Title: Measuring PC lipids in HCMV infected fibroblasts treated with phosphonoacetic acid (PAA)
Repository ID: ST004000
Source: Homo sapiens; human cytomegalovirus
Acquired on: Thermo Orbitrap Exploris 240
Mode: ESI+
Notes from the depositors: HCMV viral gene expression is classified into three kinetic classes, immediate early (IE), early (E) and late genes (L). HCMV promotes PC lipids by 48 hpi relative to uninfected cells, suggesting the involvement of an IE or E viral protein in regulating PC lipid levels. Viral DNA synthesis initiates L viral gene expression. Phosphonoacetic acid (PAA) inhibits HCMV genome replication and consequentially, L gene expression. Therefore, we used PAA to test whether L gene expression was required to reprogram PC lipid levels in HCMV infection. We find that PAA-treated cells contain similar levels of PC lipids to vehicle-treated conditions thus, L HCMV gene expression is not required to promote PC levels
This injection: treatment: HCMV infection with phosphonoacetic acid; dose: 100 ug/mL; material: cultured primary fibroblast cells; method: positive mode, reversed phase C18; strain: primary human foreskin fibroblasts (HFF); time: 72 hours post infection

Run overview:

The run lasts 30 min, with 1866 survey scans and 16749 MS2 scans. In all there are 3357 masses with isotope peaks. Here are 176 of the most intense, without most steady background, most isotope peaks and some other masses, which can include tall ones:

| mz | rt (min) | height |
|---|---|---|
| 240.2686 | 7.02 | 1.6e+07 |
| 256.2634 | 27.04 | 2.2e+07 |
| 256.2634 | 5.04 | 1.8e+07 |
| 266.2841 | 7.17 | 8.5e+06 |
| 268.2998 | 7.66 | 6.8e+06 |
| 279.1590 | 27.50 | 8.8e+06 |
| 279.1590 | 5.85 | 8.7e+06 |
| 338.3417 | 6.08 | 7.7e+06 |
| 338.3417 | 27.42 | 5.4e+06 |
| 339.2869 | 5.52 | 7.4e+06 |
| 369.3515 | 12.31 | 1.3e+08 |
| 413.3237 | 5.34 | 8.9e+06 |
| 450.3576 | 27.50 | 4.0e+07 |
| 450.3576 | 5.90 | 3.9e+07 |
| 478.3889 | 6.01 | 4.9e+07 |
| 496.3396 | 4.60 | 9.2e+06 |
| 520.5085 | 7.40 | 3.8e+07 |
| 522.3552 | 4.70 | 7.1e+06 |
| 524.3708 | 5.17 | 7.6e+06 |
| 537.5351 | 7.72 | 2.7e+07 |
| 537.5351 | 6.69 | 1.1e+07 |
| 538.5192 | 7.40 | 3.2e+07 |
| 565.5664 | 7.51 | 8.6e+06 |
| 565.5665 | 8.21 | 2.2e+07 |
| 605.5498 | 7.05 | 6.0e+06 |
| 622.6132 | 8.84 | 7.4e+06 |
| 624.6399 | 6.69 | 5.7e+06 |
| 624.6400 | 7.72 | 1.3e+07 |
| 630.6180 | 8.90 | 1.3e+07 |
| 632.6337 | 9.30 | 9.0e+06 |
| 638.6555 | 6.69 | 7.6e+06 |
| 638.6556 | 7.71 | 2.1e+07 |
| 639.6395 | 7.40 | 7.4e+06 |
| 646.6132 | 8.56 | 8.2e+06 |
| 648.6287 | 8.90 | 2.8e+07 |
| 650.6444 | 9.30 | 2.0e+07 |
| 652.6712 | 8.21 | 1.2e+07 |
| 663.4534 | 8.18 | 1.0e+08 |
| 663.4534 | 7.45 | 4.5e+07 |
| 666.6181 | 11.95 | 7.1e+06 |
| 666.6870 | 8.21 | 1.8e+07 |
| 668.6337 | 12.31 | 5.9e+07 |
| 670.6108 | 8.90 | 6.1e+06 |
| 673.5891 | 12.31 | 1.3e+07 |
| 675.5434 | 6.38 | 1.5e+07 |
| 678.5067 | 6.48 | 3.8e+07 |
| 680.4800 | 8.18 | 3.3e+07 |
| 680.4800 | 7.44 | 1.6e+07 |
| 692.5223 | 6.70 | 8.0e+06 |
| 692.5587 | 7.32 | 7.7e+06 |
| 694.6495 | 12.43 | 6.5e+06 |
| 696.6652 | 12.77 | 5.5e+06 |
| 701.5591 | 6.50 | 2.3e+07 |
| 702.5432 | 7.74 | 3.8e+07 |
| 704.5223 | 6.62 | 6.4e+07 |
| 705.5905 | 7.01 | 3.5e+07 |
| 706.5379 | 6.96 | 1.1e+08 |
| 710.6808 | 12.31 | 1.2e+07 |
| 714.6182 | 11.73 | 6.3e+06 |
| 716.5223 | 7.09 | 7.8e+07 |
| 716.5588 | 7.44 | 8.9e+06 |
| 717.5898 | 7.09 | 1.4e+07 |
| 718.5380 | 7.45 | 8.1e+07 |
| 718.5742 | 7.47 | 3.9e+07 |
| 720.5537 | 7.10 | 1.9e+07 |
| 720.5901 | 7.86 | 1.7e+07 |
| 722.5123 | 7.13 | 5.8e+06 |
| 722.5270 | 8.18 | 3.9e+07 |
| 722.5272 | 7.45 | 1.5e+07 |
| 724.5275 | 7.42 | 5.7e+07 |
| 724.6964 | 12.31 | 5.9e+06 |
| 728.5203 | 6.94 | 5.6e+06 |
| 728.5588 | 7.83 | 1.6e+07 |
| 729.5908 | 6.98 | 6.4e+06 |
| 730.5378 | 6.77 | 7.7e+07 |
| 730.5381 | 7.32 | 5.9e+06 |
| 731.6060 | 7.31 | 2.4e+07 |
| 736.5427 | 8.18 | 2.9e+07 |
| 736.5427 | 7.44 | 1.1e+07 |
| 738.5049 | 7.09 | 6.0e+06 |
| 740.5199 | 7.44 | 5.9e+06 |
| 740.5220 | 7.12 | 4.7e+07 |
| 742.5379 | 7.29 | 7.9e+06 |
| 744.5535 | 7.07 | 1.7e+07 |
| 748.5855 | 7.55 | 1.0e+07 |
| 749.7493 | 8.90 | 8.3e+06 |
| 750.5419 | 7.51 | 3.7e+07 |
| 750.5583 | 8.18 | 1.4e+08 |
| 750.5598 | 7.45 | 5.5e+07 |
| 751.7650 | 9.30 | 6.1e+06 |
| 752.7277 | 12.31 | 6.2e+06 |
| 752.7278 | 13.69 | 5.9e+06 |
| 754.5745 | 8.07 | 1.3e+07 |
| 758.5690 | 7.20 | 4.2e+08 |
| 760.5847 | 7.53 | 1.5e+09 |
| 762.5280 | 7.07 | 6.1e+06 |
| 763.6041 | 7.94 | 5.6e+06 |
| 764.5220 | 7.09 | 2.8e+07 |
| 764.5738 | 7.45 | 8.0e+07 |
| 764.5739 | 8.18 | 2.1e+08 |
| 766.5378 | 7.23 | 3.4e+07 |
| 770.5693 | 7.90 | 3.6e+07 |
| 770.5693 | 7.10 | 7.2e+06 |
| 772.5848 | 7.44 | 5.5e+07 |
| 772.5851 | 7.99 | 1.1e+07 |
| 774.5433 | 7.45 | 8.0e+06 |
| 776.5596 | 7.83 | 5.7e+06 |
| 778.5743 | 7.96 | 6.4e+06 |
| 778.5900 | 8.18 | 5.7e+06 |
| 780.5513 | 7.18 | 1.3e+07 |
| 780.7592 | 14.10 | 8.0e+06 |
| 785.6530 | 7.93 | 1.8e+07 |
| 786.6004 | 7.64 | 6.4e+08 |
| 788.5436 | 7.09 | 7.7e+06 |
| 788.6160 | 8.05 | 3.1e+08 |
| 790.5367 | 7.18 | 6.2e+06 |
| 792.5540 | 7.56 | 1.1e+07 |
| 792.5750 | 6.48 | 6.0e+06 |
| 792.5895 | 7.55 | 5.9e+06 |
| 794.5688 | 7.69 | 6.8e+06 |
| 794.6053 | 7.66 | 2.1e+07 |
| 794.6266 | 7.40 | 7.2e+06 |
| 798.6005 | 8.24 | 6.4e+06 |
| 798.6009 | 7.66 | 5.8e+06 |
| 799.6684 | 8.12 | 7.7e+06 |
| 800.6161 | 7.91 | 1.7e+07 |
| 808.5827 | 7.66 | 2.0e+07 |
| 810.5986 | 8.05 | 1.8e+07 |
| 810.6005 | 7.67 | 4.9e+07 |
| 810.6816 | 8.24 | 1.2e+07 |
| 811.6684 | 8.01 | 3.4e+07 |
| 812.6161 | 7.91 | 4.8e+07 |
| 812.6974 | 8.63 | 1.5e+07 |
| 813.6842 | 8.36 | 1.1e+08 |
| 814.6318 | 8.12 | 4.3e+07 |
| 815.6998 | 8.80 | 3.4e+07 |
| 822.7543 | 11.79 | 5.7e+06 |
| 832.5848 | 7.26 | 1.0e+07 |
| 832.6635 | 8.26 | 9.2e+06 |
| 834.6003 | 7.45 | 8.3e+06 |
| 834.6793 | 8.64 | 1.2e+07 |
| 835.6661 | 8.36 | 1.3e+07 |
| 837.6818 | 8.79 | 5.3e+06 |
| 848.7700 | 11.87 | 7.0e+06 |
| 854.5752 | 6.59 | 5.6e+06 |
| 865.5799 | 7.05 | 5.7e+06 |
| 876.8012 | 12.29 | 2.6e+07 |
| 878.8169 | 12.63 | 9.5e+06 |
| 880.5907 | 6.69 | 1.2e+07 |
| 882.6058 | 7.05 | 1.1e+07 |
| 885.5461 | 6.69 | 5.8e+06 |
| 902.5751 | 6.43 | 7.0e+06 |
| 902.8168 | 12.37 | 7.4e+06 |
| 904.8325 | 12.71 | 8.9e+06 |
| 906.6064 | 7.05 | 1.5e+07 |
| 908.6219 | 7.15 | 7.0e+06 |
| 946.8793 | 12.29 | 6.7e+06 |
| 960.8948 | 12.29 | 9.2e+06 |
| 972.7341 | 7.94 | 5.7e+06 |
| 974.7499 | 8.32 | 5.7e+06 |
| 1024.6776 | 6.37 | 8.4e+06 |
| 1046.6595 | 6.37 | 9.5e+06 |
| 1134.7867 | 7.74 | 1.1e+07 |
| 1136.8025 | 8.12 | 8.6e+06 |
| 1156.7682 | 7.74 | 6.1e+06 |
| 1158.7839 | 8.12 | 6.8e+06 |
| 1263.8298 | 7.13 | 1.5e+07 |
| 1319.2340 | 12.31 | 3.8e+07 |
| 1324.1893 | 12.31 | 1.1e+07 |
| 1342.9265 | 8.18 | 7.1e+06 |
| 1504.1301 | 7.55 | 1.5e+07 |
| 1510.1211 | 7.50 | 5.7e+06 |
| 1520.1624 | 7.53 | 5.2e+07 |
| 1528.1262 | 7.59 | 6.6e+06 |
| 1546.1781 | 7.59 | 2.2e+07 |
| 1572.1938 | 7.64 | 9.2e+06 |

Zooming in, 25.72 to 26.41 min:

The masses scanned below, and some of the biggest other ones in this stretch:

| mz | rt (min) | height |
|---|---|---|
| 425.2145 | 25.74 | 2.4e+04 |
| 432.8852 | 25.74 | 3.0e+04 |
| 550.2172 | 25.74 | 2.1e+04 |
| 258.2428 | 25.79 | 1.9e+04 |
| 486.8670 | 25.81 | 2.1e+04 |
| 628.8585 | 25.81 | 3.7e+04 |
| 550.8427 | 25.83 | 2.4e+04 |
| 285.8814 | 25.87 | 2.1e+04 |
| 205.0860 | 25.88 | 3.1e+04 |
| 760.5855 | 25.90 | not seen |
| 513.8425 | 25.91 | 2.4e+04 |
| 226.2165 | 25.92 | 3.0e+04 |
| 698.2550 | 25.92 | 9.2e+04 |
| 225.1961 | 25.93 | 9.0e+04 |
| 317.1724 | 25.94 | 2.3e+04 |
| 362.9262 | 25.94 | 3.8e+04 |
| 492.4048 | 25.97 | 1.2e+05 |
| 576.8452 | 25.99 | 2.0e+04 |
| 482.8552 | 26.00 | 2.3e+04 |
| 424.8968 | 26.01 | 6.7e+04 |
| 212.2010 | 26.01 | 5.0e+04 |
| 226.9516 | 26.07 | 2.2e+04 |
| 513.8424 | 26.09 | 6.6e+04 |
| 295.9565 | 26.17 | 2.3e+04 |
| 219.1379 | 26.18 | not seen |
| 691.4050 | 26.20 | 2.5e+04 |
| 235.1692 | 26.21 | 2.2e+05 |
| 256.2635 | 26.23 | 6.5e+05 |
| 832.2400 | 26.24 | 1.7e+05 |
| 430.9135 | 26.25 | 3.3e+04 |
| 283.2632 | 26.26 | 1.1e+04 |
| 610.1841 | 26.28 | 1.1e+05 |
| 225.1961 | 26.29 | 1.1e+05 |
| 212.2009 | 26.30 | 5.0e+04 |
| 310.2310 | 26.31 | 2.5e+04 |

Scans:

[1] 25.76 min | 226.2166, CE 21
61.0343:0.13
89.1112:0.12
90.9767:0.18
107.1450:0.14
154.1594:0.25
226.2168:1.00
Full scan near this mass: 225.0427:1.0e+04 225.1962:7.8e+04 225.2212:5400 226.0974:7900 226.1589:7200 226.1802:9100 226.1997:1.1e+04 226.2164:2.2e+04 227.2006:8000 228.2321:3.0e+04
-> Ion formula probably C14H28NO+. This scan alone may not settle the call. The spectrum may be mixed.

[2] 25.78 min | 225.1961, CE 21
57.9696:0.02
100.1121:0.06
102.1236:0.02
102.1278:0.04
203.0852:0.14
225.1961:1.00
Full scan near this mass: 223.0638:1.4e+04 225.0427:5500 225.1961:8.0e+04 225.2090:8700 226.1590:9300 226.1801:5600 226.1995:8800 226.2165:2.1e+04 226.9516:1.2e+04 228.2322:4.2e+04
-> Ion formula probably C13H25N2O+.

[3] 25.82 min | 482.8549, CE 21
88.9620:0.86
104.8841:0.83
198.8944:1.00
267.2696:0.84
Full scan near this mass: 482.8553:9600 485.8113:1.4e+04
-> Reads as inorganic or metal-containing ion.

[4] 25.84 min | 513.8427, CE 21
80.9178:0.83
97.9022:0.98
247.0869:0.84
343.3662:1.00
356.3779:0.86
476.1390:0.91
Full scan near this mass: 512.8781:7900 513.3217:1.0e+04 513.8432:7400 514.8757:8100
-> Reads as inorganic or metal-containing ion. This scan alone may not settle the call. The spectrum may be mixed.

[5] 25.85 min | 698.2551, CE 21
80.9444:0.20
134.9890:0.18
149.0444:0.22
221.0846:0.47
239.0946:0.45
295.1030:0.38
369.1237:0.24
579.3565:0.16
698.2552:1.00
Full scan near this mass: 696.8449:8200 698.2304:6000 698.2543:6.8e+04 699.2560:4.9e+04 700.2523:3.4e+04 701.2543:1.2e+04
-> Reads as siloxane background ion. This scan alone may not settle the call.

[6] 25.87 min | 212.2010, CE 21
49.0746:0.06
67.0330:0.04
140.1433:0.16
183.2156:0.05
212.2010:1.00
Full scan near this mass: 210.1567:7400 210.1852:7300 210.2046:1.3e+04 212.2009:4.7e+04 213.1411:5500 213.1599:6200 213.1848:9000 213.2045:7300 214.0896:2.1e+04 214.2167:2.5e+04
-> Ion formula probably C13H26NO+.
Assigned peaks:
  212.2010 precursor
  140.1433 C9H18N+ (loss of C4H8O)

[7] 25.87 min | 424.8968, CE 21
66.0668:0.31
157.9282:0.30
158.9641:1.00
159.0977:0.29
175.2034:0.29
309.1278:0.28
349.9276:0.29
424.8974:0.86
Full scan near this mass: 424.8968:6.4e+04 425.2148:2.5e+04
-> Reads as inorganic or metal-containing ion. This scan alone may not settle the call.

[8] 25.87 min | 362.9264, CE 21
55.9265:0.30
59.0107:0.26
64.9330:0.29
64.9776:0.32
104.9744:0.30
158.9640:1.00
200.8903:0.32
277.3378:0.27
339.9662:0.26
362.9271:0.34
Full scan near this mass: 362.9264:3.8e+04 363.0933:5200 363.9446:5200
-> Reads as salt cluster ion.

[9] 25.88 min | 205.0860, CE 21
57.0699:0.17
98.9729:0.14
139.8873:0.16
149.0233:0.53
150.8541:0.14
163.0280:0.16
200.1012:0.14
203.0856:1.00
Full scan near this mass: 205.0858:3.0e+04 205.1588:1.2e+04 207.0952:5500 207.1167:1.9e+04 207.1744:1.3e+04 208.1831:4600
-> Ion formula probably C12H13O3+. This scan alone may not settle the call.

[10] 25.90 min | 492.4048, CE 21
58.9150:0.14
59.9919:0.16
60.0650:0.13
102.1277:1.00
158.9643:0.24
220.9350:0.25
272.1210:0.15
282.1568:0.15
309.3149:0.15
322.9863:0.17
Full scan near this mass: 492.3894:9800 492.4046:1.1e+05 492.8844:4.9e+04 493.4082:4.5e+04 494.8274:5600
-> Ion formula probably C30H54NO4+. This scan alone may not settle the call. Much of the strong signal is not assigned to this ion.

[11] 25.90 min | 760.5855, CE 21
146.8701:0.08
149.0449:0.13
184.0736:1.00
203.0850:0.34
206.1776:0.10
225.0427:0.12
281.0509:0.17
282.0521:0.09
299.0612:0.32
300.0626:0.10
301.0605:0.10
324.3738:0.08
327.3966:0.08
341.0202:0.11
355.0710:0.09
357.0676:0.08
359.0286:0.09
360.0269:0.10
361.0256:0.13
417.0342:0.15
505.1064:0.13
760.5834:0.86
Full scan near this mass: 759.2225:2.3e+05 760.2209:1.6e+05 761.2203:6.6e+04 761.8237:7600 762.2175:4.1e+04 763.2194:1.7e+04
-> phosphatidylcholine; PC 34:1; C42H82NO8P; [M+H]+. Sum composition; the individual chains are not resolved.
Assigned peaks:
  760.5834 precursor
  203.0850 C16H11+
  184.0736 C5H15NO4P+
  149.0449 C5H9O5+

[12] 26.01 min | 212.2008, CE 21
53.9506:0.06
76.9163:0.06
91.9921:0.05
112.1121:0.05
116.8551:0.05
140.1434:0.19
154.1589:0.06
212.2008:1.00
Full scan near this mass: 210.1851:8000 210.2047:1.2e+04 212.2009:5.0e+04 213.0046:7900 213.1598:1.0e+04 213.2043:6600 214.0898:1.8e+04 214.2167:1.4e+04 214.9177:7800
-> Composition C13H26NO+; not identified further.
Assigned peaks:
  212.2008 precursor
  154.1589 C10H20N+ (loss of C3H6O)
  140.1434 C9H18N+ (loss of C4H8O)
  112.1121 C7H14N+

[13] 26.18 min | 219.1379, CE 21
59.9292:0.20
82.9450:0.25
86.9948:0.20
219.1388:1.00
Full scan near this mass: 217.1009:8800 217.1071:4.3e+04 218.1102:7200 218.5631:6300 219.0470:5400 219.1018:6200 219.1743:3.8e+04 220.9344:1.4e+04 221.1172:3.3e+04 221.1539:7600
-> Ion formula probably C14H19O2+.

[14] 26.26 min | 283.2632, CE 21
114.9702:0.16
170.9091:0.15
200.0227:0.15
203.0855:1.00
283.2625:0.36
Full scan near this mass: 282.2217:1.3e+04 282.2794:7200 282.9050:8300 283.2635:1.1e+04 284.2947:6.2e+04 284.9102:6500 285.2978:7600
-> Ion formula probably C18H35O2+. Much of the strong signal is not assigned to this ion.

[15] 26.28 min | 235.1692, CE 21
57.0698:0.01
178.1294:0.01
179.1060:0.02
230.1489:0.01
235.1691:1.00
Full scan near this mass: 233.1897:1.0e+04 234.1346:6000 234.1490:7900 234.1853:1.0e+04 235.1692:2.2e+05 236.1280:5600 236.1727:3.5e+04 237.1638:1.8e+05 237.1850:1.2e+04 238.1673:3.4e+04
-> Composition C15H23O2+; not identified further.
Assigned peaks:
  235.1691 precursor
  179.1060 C11H15O2+ (loss of C4H8)
  57.0698 C4H9+
Ranked candidates for C15H22O2 [M+H]+:
  0.26 3,5-Di-tert-butylsalicylaldehyde, CC(C)(C)c1cc(C=O)c(O)c(C(C)(C)C)c1
  0.11 3,5-Ditert-butyl-4-hydroxybenzaldehyde, CC(C)(C)c1cc(C=O)cc(C(C)(C)C)c1O
  0.63 none of these

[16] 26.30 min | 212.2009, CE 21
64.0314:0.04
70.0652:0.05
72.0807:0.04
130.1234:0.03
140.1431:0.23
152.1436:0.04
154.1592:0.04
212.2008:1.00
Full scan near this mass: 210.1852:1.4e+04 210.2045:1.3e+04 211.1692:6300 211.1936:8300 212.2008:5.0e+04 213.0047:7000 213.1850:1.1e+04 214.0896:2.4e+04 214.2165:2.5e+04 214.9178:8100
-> Composition C13H26NO+; not identified further.
Assigned peaks:
  212.2008 precursor
  154.1592 C10H20N+ (loss of C3H6O)
  152.1436 C10H18N+ (loss of C3H8O)
  140.1431 C9H18N+ (loss of C4H8O)
  130.1234 C7H16NO+ (loss of C6H10)
  72.0807 C4H10N+
  70.0652 C4H8N+
  64.0314 C5H4+•

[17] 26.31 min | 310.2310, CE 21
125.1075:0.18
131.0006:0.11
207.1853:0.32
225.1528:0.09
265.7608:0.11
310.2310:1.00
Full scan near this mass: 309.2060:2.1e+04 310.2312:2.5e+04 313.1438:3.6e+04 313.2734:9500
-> [M+H]+ of C17H31N3S; best candidate, uncertain: N,N'-dicyclohexylthiomorpholine-4-carboximidamide, C1CCC(N=C(NC2CCCCC2)N2CCSCC2)CC1. This scan alone may not settle the call.
Assigned peaks:
  310.2310 precursor
  207.1853 C13H23N2+
  125.1075 C7H13N2+
Ranked candidates for C17H31N3S [M+H]+:
  0.52 N,N'-dicyclohexylthiomorpholine-4-carboximidamide, C1CCC(N=C(NC2CCCCC2)N2CCSCC2)CC1
  0.48 none of these

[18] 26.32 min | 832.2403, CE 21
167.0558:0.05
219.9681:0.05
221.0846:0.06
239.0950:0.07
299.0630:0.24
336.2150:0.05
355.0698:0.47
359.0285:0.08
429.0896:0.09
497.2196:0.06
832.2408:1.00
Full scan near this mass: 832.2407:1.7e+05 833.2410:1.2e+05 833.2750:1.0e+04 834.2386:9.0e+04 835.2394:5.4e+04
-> Reads as siloxane background ion.

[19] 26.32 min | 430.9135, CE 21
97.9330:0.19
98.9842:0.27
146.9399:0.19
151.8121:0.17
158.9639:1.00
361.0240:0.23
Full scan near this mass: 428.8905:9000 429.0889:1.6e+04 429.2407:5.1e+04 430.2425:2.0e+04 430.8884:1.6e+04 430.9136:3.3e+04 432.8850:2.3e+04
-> Reads as salt cluster ion. The spectrum may be mixed.

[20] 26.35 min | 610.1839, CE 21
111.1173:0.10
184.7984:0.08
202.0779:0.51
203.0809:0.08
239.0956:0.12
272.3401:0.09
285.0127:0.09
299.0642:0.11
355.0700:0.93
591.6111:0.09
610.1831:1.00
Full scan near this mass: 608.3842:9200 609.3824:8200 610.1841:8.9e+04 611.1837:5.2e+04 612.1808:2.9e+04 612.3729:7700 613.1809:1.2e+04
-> Reads as siloxane background ion.

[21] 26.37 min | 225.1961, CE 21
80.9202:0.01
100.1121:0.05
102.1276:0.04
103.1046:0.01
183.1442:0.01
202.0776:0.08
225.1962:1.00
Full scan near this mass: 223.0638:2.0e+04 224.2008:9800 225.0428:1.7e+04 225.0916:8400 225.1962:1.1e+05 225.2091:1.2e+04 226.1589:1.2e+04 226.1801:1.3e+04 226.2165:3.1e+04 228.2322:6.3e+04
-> Ion formula probably C13H25N2O+.

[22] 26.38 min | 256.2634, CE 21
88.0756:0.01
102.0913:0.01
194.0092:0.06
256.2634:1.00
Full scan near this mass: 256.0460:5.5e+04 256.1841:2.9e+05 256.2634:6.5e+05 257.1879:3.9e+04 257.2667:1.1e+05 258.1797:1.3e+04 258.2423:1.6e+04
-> Ion formula probably C16H34NO+.

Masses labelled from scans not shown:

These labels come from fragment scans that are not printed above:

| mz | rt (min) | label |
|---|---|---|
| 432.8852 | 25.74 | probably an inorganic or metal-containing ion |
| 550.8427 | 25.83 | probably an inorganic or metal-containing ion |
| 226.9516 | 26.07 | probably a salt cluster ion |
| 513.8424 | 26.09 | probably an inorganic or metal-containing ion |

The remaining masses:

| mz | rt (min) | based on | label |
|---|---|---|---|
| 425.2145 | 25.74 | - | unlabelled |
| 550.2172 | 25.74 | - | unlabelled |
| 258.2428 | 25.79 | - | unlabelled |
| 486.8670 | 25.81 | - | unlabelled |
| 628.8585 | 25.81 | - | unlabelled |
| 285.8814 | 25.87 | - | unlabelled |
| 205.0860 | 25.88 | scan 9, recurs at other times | tentatively C12H13O3+ (perhaps background, or a peak's tail) |
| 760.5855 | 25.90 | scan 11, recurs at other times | PC 34:1, C42H82NO8P [M+H]+ (not in the survey scan, so doubtful) (perhaps background, or a peak's tail) |
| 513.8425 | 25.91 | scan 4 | probably an inorganic or metal-containing ion |
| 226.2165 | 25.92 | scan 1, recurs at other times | tentatively C14H28NO+ (the spectrum may be mixed) (perhaps background, or a peak's tail) |
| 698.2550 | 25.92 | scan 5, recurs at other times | probably a siloxane background ion (perhaps background, or a peak's tail) |
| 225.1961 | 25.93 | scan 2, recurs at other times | tentatively C13H25N2O+ (perhaps background, or a peak's tail) |
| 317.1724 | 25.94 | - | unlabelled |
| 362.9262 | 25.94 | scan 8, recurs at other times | probably a salt cluster ion (perhaps background, or a peak's tail) |
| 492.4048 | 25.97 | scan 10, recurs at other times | tentatively C30H54NO4+ (the spectrum may be mixed) (perhaps background, or a peak's tail) |
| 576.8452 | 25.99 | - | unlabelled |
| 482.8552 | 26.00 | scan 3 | probably an inorganic or metal-containing ion |
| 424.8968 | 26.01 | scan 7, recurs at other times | probably an inorganic or metal-containing ion (perhaps background, or a peak's tail) |
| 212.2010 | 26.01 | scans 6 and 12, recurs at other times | tentatively C13H26NO+ (perhaps background, or a peak's tail) |
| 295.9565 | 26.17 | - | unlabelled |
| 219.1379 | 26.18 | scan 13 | tentatively C14H19O2+ (not in the survey scan, so doubtful) |
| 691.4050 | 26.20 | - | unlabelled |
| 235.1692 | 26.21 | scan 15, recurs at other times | C15H23O2+ (perhaps background, or a peak's tail) |
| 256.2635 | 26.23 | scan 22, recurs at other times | tentatively C16H34NO+ (perhaps background, or a peak's tail) |
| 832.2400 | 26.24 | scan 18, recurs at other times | probably a siloxane background ion (perhaps background, or a peak's tail) |
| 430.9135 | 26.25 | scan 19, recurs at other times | probably a salt cluster ion (perhaps background, or a peak's tail) |
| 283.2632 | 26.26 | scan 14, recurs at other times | tentatively C18H35O2+ (the spectrum may be mixed) (perhaps background, or a peak's tail) |
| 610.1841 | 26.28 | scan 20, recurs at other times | probably a siloxane background ion (perhaps background, or a peak's tail) |
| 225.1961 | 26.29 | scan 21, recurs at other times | tentatively C13H25N2O+ (perhaps background, or a peak's tail) |
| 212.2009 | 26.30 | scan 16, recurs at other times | C13H26NO+ (perhaps background, or a peak's tail) |
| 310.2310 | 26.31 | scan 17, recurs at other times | tentatively N,N'-dicyclohexylthiomorpholine-4-carboximidamide, C17H31N3S [M+H]+ (perhaps background, or a peak's tail) |